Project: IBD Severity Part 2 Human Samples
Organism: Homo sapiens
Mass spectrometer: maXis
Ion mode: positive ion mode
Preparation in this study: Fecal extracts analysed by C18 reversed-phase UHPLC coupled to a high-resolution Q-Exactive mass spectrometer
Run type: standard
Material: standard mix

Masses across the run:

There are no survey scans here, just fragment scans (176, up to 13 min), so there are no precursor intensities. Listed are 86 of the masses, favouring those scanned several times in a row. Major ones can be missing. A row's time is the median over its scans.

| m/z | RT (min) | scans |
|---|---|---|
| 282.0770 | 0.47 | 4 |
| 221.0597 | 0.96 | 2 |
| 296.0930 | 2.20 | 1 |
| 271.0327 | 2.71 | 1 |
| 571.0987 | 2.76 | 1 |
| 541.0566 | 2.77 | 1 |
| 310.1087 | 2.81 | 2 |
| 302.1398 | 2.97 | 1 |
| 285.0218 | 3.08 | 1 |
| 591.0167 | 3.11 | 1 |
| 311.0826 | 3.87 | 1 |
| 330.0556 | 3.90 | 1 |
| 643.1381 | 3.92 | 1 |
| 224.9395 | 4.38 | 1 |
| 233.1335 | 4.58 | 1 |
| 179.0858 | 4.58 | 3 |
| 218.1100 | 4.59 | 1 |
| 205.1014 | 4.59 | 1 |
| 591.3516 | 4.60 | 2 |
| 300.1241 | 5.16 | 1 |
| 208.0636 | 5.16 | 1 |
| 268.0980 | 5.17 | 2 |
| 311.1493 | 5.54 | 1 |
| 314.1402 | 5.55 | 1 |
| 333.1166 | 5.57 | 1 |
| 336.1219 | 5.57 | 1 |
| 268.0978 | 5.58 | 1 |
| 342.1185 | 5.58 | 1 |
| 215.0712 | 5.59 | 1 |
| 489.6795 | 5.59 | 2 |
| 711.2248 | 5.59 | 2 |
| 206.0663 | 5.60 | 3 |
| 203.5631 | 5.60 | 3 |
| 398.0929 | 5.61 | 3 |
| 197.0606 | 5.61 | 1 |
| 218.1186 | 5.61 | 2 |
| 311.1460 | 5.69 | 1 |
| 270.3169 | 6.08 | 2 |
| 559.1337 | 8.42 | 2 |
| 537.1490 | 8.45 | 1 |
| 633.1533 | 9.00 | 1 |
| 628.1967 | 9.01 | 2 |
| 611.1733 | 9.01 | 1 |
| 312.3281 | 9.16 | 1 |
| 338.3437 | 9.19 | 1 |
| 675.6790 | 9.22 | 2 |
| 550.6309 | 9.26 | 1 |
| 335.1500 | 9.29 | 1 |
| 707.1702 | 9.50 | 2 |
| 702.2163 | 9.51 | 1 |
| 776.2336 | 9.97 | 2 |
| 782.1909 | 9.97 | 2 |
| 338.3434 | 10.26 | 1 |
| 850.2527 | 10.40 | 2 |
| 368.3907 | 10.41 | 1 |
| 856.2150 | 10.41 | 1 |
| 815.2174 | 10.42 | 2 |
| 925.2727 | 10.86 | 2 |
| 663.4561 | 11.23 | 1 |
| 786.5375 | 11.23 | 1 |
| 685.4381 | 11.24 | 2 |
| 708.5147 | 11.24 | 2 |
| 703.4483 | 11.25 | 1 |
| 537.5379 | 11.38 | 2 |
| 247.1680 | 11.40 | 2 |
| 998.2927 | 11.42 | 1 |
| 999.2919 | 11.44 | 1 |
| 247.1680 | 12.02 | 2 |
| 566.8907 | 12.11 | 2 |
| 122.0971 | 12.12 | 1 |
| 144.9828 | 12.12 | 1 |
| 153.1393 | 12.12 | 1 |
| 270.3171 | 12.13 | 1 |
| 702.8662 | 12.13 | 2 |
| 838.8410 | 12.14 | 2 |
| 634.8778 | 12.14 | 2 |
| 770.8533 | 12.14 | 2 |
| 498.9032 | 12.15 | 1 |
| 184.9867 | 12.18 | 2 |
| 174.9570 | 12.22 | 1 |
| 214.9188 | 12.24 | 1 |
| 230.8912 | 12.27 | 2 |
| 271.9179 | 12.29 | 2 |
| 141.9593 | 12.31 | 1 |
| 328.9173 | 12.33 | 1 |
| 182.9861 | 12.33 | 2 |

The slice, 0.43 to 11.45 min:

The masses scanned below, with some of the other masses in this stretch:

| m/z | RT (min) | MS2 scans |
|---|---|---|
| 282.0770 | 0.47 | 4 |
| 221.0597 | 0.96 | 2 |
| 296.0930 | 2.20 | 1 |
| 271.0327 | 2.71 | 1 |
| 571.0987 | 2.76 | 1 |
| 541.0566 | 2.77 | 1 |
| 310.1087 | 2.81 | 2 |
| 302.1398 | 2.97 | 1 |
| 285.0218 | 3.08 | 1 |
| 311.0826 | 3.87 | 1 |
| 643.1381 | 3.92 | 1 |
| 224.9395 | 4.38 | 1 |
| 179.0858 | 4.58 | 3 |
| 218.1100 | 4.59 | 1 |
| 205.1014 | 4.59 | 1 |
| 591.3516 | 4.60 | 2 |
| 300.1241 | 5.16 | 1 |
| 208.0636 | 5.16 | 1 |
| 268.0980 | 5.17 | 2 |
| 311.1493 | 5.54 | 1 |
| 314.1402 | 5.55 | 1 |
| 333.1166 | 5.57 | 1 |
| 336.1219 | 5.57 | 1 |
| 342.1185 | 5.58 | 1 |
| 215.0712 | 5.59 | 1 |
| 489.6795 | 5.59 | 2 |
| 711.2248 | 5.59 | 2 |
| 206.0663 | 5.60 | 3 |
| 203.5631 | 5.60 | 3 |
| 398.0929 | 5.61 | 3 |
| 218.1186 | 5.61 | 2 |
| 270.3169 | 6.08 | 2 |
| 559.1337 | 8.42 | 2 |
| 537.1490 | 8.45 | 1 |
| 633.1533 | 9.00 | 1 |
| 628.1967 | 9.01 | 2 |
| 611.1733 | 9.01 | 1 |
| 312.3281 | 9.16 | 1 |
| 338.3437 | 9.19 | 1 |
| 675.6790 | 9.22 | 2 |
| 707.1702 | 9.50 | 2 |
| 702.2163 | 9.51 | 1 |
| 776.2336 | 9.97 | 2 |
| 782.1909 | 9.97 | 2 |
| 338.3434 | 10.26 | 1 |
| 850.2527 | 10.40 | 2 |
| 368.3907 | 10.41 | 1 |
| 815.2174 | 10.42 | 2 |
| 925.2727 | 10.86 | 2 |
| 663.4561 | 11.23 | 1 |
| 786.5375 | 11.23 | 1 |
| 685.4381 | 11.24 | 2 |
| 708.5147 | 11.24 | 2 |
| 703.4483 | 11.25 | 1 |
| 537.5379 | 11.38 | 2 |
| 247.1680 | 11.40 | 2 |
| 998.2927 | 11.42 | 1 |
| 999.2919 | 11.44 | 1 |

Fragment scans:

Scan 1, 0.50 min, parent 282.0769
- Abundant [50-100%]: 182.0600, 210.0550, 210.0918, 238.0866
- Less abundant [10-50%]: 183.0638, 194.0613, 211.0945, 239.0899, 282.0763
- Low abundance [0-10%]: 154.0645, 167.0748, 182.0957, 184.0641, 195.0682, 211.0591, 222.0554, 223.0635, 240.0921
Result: Ion C16H12NO4+, likely [M+H]+ of C16H11NO4; structure open.
Peak assignments: 154.0645 C11H8N+ | 182.0600 C12H8NO+ | 194.0613 C13H8NO+ loss of C3H4O3 | 210.0550 C13H8NO2+ loss of C3H4O2 | 210.0918 C14H12NO+ loss of C2O3 | 238.0866 C15H12NO2+ loss of CO2 | 282.0763 C16H12NO4+ (precursor)

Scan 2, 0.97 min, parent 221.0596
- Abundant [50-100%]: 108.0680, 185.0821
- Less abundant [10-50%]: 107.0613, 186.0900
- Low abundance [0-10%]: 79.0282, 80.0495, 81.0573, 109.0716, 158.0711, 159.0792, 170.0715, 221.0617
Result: Best ion formula, uncertain: C10H10ClN4+. This spectrum alone may not be enough to confirm it.
Candidates for C10H9ClN4 [M+H]+, with the chance of each: 4-N-(6-chloropyridazin-3-yl)benzene-1,4-diamine, Nc1ccc(Nc2ccc(Cl)nn2)cc1, p=0.12 | something else, p=0.88
Peak assignments: 79.0282 C4H3N2+ | 80.0495 C5H6N+ | 107.0613 C6H7N2+ | 185.0821 C10H9N4+ loss of HCl

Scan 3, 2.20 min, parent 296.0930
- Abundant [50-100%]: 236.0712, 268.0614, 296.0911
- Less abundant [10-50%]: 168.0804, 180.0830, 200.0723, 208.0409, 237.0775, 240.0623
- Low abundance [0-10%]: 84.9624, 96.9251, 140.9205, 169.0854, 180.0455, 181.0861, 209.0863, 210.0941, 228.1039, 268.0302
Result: Best ion formula, uncertain: C17H14NO4+.
Peak assignments: 168.0804 C12H10N+ | 236.0712 C15H10NO2+ loss of C2H4O2 | 240.0623 C14H10NO3+ loss of C3H4O | 268.0614 C15H10NO4+ loss of C2H4 | 296.0911 C17H14NO4+ (precursor)

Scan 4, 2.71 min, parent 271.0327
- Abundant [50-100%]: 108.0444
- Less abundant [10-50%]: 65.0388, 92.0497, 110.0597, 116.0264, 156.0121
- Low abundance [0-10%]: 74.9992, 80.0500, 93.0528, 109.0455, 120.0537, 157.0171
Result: [M+H]+ of C9H10N4O2S2, probably sulfamethizole, Cc1nnc(NS(=O)(=O)c2ccc(N)cc2)s1.
Candidates for C9H10N4O2S2 [M+H]+, with the chance of each: sulfamethizole, Cc1nnc(NS(=O)(=O)c2ccc(N)cc2)s1, p=0.86 | something else, p=0.14
Peak assignments: 65.0388 C5H5+ | 92.0497 C6H6N+ (piece *c1ccc(N)cc1) | 108.0444 C6H6NO+ | 110.0597 C6H8NO+ | 116.0264 C3H6N3S+

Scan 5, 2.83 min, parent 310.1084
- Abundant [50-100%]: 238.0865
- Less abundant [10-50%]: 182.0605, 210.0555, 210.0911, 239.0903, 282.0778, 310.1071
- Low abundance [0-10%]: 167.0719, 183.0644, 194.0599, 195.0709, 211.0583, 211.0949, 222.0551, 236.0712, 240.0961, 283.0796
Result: Best ion formula, uncertain: C18H16NO4+.
Peak assignments: 182.0605 C12H8NO+ | 210.0555 C13H8NO2+ | 210.0911 C14H12NO+ | 238.0865 C15H12NO2+ loss of C3H4O2 | 282.0778 C16H12NO4+ loss of C2H4 | 310.1071 C18H16NO4+ (precursor)

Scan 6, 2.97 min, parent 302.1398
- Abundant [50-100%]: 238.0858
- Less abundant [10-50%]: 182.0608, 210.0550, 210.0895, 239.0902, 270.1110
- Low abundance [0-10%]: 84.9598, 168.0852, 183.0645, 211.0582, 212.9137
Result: Best ion formula, uncertain: C17H20NO4+.
Peak assignments: 182.0608 C12H8NO+ | 210.0895 C14H12NO+ loss of C3H8O3 | 238.0858 C15H12NO2+ | 270.1110 C16H16NO3+ loss of CH4O

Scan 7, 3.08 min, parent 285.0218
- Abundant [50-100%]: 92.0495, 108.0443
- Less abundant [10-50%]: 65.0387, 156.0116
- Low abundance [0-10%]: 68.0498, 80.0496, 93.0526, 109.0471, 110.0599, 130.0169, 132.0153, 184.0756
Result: [M+H]+ of C10H9ClN4O2S, probably Sulfachloropyridazine, Nc1ccc(S(=O)(=O)Nc2ccc(Cl)nn2)cc1.
Candidates for C10H9ClN4O2S [M+H]+, with the chance of each: Sulfachloropyridazine, Nc1ccc(S(=O)(=O)Nc2ccc(Cl)nn2)cc1, p=0.82 | Sulfaclozine, Nc1ccc(S(=O)(=O)Nc2cncc(Cl)n2)cc1, p=0.06 | something else, p=0.12
Peak assignments: 65.0387 C5H5+ | 80.0496 C5H6N+ | 92.0495 C6H6N+ (piece *c1ccc(N)cc1) | 108.0443 C6H6NO+ | 110.0599 C6H8NO+ | 130.0169 C4H5ClN3+ (piece *Nc1ccc(Cl)nn1) | 156.0116 C6H6NO2S+ (piece *S(=O)(=O)c1ccc(N)cc1)

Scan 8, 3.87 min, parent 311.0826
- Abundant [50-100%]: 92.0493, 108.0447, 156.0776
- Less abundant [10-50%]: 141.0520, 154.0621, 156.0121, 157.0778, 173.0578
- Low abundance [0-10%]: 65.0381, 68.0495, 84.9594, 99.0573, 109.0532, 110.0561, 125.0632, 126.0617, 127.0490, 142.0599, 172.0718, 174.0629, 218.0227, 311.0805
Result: [M+H]+ of C12H14N4O4S; best candidate, uncertain: Sulfadimethoxine, COc1cc(NS(=O)(=O)c2ccc(N)cc2)nc(OC)n1. This scan alone may not settle the call.
Candidates for C12H14N4O4S [M+H]+, with the chance of each: Sulfadimethoxine, COc1cc(NS(=O)(=O)c2ccc(N)cc2)nc(OC)n1, p=0.65 | Sulfadoxine, COc1ncnc(NS(=O)(=O)c2ccc(N)cc2)c1OC, p=0.07 | sulphamoprine, COc1cc(OC)nc(NS(=O)(=O)c2ccc(N)cc2)n1, p=0.05 | something else, p=0.23
Peak assignments: 65.0381 C5H5+ | 68.0495 C4H6N+ | 92.0493 C6H6N+ | 108.0447 C6H6NO+ | 127.0490 C5H7N2O2+ | 156.0121 C6H6NO2S+ | 218.0227 C6H8N3O4S+ loss of C6H7N | 311.0805 C12H15N4O4S+ (precursor)

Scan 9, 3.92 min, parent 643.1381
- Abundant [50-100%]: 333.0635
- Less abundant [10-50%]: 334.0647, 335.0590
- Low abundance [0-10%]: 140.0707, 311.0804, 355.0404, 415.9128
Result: Appears at about the same time as scan 8, and together they fit one molecule, C12H14N4O4S, as [M+H]+ there and [2M+Na]+ here. That would make the ion C24H28N8NaO8S2+.

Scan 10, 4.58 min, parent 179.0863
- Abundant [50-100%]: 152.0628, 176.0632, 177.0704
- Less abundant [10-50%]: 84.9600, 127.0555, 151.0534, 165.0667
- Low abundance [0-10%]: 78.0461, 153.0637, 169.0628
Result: Ion formula C14H11+; adduct and structure open.

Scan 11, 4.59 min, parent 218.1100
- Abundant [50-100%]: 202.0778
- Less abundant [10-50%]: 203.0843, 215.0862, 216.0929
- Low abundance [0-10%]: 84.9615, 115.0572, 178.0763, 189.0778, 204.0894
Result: Likely metal adduct ion.

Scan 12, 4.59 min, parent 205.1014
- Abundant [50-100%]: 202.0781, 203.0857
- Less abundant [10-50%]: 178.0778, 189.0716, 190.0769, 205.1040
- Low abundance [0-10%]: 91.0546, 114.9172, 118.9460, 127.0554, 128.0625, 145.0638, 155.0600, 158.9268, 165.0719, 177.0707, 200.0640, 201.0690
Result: Best ion formula, uncertain: C16H13+.

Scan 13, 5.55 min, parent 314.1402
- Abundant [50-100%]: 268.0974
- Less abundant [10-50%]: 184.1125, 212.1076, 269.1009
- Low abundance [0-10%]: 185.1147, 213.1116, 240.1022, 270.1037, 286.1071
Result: Reads as calcium adduct ion (CaC17H24NO2+).

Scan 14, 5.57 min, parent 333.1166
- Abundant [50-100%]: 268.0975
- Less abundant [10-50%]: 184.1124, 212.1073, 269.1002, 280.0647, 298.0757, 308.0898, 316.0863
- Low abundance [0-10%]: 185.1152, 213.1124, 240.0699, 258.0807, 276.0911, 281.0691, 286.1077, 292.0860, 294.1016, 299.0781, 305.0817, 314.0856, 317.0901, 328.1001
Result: Likely metal adduct ion.

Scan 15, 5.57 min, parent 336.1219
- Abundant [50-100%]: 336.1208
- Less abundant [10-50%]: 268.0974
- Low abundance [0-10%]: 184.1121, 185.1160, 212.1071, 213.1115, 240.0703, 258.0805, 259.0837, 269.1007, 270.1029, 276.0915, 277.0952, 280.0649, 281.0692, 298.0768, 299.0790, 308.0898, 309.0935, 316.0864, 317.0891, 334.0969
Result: C18H19NO4, seen as [M+Na]+; assigned to Coumarin 314, CCOC(=O)c1cc2cc3c4c(c2oc1=O)CCCN4CCC3.
Candidates for C18H19NO4 [M+Na]+, with the chance of each: Coumarin 314, CCOC(=O)c1cc2cc3c4c(c2oc1=O)CCCN4CCC3, p=0.92 | something else, p=0.08
Peak assignments: 184.1121 C13H14N+ | 212.1071 C14H14NO+ | 268.0974 C16H14NO3+ (piece *C(=O)c1cc2cc3c4c(c2oc1=O)CCCN4CCC3) | 308.0898 C16H15NNaO4+ loss of C2H4 | 336.1208 C18H19NNaO4+ (precursor)

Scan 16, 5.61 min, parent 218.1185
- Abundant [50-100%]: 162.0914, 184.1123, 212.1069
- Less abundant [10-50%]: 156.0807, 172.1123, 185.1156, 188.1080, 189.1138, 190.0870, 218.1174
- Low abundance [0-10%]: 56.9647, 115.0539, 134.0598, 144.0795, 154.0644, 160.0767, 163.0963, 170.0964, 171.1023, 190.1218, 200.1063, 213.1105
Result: Ion formula C13H16NO2+; adduct and structure open.

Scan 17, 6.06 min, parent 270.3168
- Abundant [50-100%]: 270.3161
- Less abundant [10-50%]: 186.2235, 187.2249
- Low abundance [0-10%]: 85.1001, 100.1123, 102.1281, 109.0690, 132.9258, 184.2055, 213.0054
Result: Ion formula C18H40N+; adduct and structure open. This scan alone may not settle the call.

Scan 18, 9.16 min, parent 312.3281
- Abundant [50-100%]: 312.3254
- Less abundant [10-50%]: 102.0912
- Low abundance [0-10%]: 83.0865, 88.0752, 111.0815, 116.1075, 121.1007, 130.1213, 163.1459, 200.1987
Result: Best ion formula, uncertain: C20H42NO+. This scan alone may not settle the call.
Candidates for C20H41NO [M+H]+, with the chance of each: Icosanamide, CCCCCCCCCCCCCCCCCCCC(N)=O, p=0.14 | something else, p=0.86
Peak assignments: 83.0865 C6H11+ | 88.0752 C4H10NO+ | 102.0912 C5H12NO+ | 111.0815 C7H11O+ | 116.1075 C6H14NO+ | 121.1007 C9H13+ | 130.1213 C7H16NO+ | 163.1459 C12H19+ | 200.1987 C12H26NO+ | 312.3254 C20H42NO+ (precursor)

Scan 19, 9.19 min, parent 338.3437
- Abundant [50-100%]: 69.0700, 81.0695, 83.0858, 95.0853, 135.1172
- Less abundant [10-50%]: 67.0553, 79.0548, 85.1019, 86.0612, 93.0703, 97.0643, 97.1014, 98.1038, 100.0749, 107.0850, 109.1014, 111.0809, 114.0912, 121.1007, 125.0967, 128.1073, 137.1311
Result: Probably FA 22:1 amide, C22H43NO, as [M+H]+.
Peak assignments: 67.0553 C5H7+ | 69.0700 C5H9+ | 79.0548 C6H7+ | 81.0695 C6H9+ | 83.0858 C6H11+ | 85.1019 C6H13+ | 86.0612 C4H8NO+ | 93.0703 C7H9+ | 95.0853 C7H11+ | 97.0643 C6H9O+ | 97.1014 C7H13+ | 100.0749 C5H10NO+ | 107.0850 C8H11+ | 109.1014 C8H13+ | 111.0809 C7H11O+ | 114.0912 C6H12NO+ | 121.1007 C9H13+ | 125.0967 C8H13O+ | 128.1073 C7H14NO+ | 135.1172 C10H15+ | 137.1311 C10H17+

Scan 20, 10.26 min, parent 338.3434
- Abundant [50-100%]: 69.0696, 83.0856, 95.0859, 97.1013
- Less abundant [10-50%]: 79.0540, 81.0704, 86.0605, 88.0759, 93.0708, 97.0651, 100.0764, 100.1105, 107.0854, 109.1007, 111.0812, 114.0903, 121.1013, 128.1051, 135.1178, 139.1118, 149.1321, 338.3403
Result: Best ion formula, uncertain: C22H44NO+.
Peak assignments: 69.0696 C5H9+ | 79.0540 C6H7+ | 81.0704 C6H9+ | 83.0856 C6H11+ | 86.0605 C4H8NO+ | 88.0759 C4H10NO+ | 93.0708 C7H9+ | 95.0859 C7H11+ | 97.0651 C6H9O+ | 97.1013 C7H13+ | 100.0764 C5H10NO+ | 100.1105 C6H14N+ | 107.0854 C8H11+ | 109.1007 C8H13+ | 111.0812 C7H11O+ | 114.0903 C6H12NO+ | 121.1013 C9H13+ | 128.1051 C7H14NO+ | 135.1178 C10H15+ | 139.1118 C9H15O+ | 149.1321 C11H17+ | 338.3403 C22H44NO+ (precursor)

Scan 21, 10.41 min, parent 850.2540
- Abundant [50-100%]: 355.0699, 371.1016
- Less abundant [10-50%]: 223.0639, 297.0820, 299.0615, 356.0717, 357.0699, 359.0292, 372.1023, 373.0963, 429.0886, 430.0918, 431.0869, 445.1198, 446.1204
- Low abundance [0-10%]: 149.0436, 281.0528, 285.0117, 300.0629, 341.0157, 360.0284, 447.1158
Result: Likely siloxane background ion.

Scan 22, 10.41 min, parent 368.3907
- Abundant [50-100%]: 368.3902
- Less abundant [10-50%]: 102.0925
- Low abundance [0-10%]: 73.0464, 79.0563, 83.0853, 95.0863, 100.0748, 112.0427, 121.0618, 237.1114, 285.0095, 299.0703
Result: Best ion formula, uncertain: C24H50NO+. This scan alone may not settle the call.
Candidates for C24H49NO [M+H]+, with the chance of each: tetracosanamide, CCCCCCCCCCCCCCCCCCCCCCCC(N)=O, p=0.21 | N-dodecyldodecanamide, CCCCCCCCCCCCNC(=O)CCCCCCCCCCC, p=0.04 | something else, p=0.75
Peak assignments: 83.0853 C6H11+ | 95.0863 C7H11+ | 100.0748 C5H10NO+ | 102.0925 C5H12NO+ | 368.3902 C24H50NO+ (precursor)

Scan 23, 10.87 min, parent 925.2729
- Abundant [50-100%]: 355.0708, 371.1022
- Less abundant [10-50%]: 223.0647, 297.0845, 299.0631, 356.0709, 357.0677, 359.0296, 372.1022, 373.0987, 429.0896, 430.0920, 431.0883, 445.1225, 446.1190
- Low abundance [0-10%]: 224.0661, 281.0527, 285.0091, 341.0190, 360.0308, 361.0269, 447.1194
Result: Likely siloxane background ion.

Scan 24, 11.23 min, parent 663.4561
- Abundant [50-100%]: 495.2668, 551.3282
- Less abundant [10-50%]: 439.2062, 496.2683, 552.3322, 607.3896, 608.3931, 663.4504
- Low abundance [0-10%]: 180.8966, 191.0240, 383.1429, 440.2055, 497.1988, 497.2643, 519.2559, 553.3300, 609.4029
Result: [M+H]+ of C42H63O4P, probably Tris(2,4-di-tert-butylphenyl)phosphate, CC(C)(C)c1ccc(OP(=O)(Oc2ccc(C(C)(C)C)cc2C(C)(C)C)Oc2ccc(C(C)(C)C)cc2C(C)(C)C)c(C(C)(C)C)c1.
Candidates for C42H63O4P [M+H]+, with the chance of each: Tris(2,4-di-tert-butylphenyl)phosphate, CC(C)(C)c1ccc(OP(=O)(Oc2ccc(C(C)(C)C)cc2C(C)(C)C)Oc2ccc(C(C)(C)C)cc2C(C)(C)C)c(C(C)(C)C)c1, p=0.84 | something else, p=0.16
Peak assignments: 383.1429 C22H24O4P+ | 495.2668 C30H40O4P+ | 551.3282 C34H48O4P+ | 607.3896 C38H56O4P+ loss of C4H8 | 609.4029 C38H58O4P+ loss of C4H6 | 663.4504 C42H64O4P+ (precursor)

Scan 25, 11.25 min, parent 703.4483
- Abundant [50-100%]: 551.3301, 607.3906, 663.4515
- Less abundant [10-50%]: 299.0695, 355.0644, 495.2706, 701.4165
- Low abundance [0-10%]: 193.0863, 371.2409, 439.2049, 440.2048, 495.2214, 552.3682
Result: Best ion formula, uncertain: C42H65NaO5P+.
Peak assignments: 439.2049 C26H32O4P+ | 551.3301 C34H48O4P+

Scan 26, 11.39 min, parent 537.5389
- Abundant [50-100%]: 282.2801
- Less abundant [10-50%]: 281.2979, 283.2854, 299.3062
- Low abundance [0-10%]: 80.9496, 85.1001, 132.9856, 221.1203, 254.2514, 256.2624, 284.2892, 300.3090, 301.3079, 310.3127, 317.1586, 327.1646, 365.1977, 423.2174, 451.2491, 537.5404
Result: Tentatively N-[2-(hexadecanoylamino)ethyl]hexadecanamide, CCCCCCCCCCCCCCCC(=O)NCCNC(=O)CCCCCCCCCCCCCCC or a related isomer (C34H68N2O2, [M+H]+).
Peak assignments: 282.2801 C18H36NO+ | 299.3062 C18H39N2O+

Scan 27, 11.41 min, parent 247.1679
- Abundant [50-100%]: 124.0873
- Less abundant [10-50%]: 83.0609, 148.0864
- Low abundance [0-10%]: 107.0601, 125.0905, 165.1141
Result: Best ion formula, uncertain: C12H19N6+.
Peak assignments: 83.0609 C4H7N2+ | 107.0601 C6H7N2+ | 124.0873 C6H10N3+ | 148.0864 C8H10N3+ loss of C4H9N3 | 165.1141 C8H13N4+ loss of C4H6N2

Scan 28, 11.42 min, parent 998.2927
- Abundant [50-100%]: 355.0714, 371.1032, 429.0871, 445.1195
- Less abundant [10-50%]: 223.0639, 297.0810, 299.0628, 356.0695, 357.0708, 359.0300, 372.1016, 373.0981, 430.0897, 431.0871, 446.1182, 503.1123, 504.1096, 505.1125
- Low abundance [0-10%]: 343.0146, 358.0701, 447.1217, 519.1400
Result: Likely siloxane background ion.

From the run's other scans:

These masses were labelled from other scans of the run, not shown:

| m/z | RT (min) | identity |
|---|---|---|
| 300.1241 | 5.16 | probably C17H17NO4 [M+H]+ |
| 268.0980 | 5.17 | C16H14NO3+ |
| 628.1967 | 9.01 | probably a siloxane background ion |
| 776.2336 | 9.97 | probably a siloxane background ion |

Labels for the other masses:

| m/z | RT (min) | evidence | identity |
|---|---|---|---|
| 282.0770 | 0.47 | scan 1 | probably C16H11NO4 [M+H]+ |
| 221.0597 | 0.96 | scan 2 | tentatively C10H10ClN4+ |
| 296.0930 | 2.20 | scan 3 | tentatively C17H14NO4+ |
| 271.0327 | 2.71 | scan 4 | likely sulfamethizole, C9H10N4O2S2 [M+H]+, often an added standard |
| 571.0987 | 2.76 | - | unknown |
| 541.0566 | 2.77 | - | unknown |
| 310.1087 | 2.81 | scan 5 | tentatively C18H16NO4+ |
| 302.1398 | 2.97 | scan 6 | tentatively C17H20NO4+ |
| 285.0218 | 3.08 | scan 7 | likely Sulfachloropyridazine, C10H9ClN4O2S [M+H]+, often an added standard |
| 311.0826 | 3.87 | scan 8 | tentatively Sulfadimethoxine, C12H14N4O4S [M+H]+, often an added standard |
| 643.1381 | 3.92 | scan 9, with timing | probably [2M+Na]+ of the molecule that gives 311.0826 (tentatively Sulfadimethoxine), often an added standard |
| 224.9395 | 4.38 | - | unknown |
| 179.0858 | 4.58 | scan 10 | probably C14H11+ |
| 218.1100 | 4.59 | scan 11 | probably a metal adduct ion |
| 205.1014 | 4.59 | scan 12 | tentatively C16H13+ |
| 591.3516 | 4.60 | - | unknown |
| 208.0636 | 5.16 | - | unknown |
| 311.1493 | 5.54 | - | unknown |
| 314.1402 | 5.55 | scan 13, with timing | probably [M+H]+ of the molecule that gives 336.1219 (Coumarin 314), usually a lab contaminant |
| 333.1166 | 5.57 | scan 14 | probably a metal adduct ion |
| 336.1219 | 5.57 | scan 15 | Coumarin 314, C18H19NO4 [M+Na]+, usually a lab contaminant |
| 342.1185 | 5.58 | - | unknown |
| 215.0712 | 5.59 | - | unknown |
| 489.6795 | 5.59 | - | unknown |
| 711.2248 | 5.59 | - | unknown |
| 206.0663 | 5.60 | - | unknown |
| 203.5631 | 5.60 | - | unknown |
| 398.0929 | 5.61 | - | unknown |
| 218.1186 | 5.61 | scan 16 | probably C13H16NO2+ |
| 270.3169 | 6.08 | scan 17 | probably C18H40N+ |
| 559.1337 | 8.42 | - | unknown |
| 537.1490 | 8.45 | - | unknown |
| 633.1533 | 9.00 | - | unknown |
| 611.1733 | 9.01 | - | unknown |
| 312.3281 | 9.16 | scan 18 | tentatively C20H42NO+ |
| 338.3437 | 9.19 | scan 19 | likely FA 22:1 amide, C22H43NO [M+H]+, usually a lab contaminant |
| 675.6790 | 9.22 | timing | probably [2M+H]+ of the molecule that gives 338.3437 (likely FA 22:1 amide), usually a lab contaminant |
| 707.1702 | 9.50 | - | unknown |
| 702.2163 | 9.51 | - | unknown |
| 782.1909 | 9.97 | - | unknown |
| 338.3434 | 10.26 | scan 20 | tentatively C22H44NO+ |
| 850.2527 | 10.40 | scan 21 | probably a siloxane background ion |
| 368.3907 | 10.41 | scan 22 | tentatively C24H50NO+ |
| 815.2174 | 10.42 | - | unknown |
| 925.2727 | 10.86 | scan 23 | probably a siloxane background ion |
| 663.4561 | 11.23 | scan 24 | likely Tris(2,4-di-tert-butylphenyl)phosphate, C42H63O4P [M+H]+, usually a lab contaminant |
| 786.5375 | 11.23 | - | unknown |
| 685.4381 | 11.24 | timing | probably [M+Na]+ of the molecule that gives 663.4561 (likely Tris(2,4-di-tert-butylphenyl)phosphate), usually a lab contaminant |
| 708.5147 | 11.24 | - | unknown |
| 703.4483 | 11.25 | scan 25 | tentatively C42H65NaO5P+ |
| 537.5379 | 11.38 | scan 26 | tentatively N-[2-(hexadecanoylamino)ethyl]hexadecanamide or an isomer, C34H68N2O2 [M+H]+, usually a lab contaminant |
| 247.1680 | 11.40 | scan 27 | tentatively C12H19N6+ |
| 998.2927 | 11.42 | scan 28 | probably a siloxane background ion |
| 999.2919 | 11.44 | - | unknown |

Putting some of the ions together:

- At 3.87 min, 2 masses probably come from one molecule, tentatively Sulfadimethoxine (C12H14N4O4S), often an added standard: 311.0826 [M+H]+ and 643.1381 [2M+Na]+.
- At 5.57 min, 2 masses probably come from one molecule, Coumarin 314 (C18H19NO4), usually a lab contaminant: 336.1219 [M+Na]+ and 314.1402 [M+H]+.
- At 9.19 min, 2 masses probably come from one molecule, likely FA 22:1 amide (C22H43NO), usually a lab contaminant: 338.3437 [M+H]+ and 675.6790 [2M+H]+.
- At 11.23 min, 2 masses probably come from one molecule, likely Tris(2,4-di-tert-butylphenyl)phosphate (C42H63O4P), usually a lab contaminant: 663.4561 [M+H]+ and 685.4381 [M+Na]+.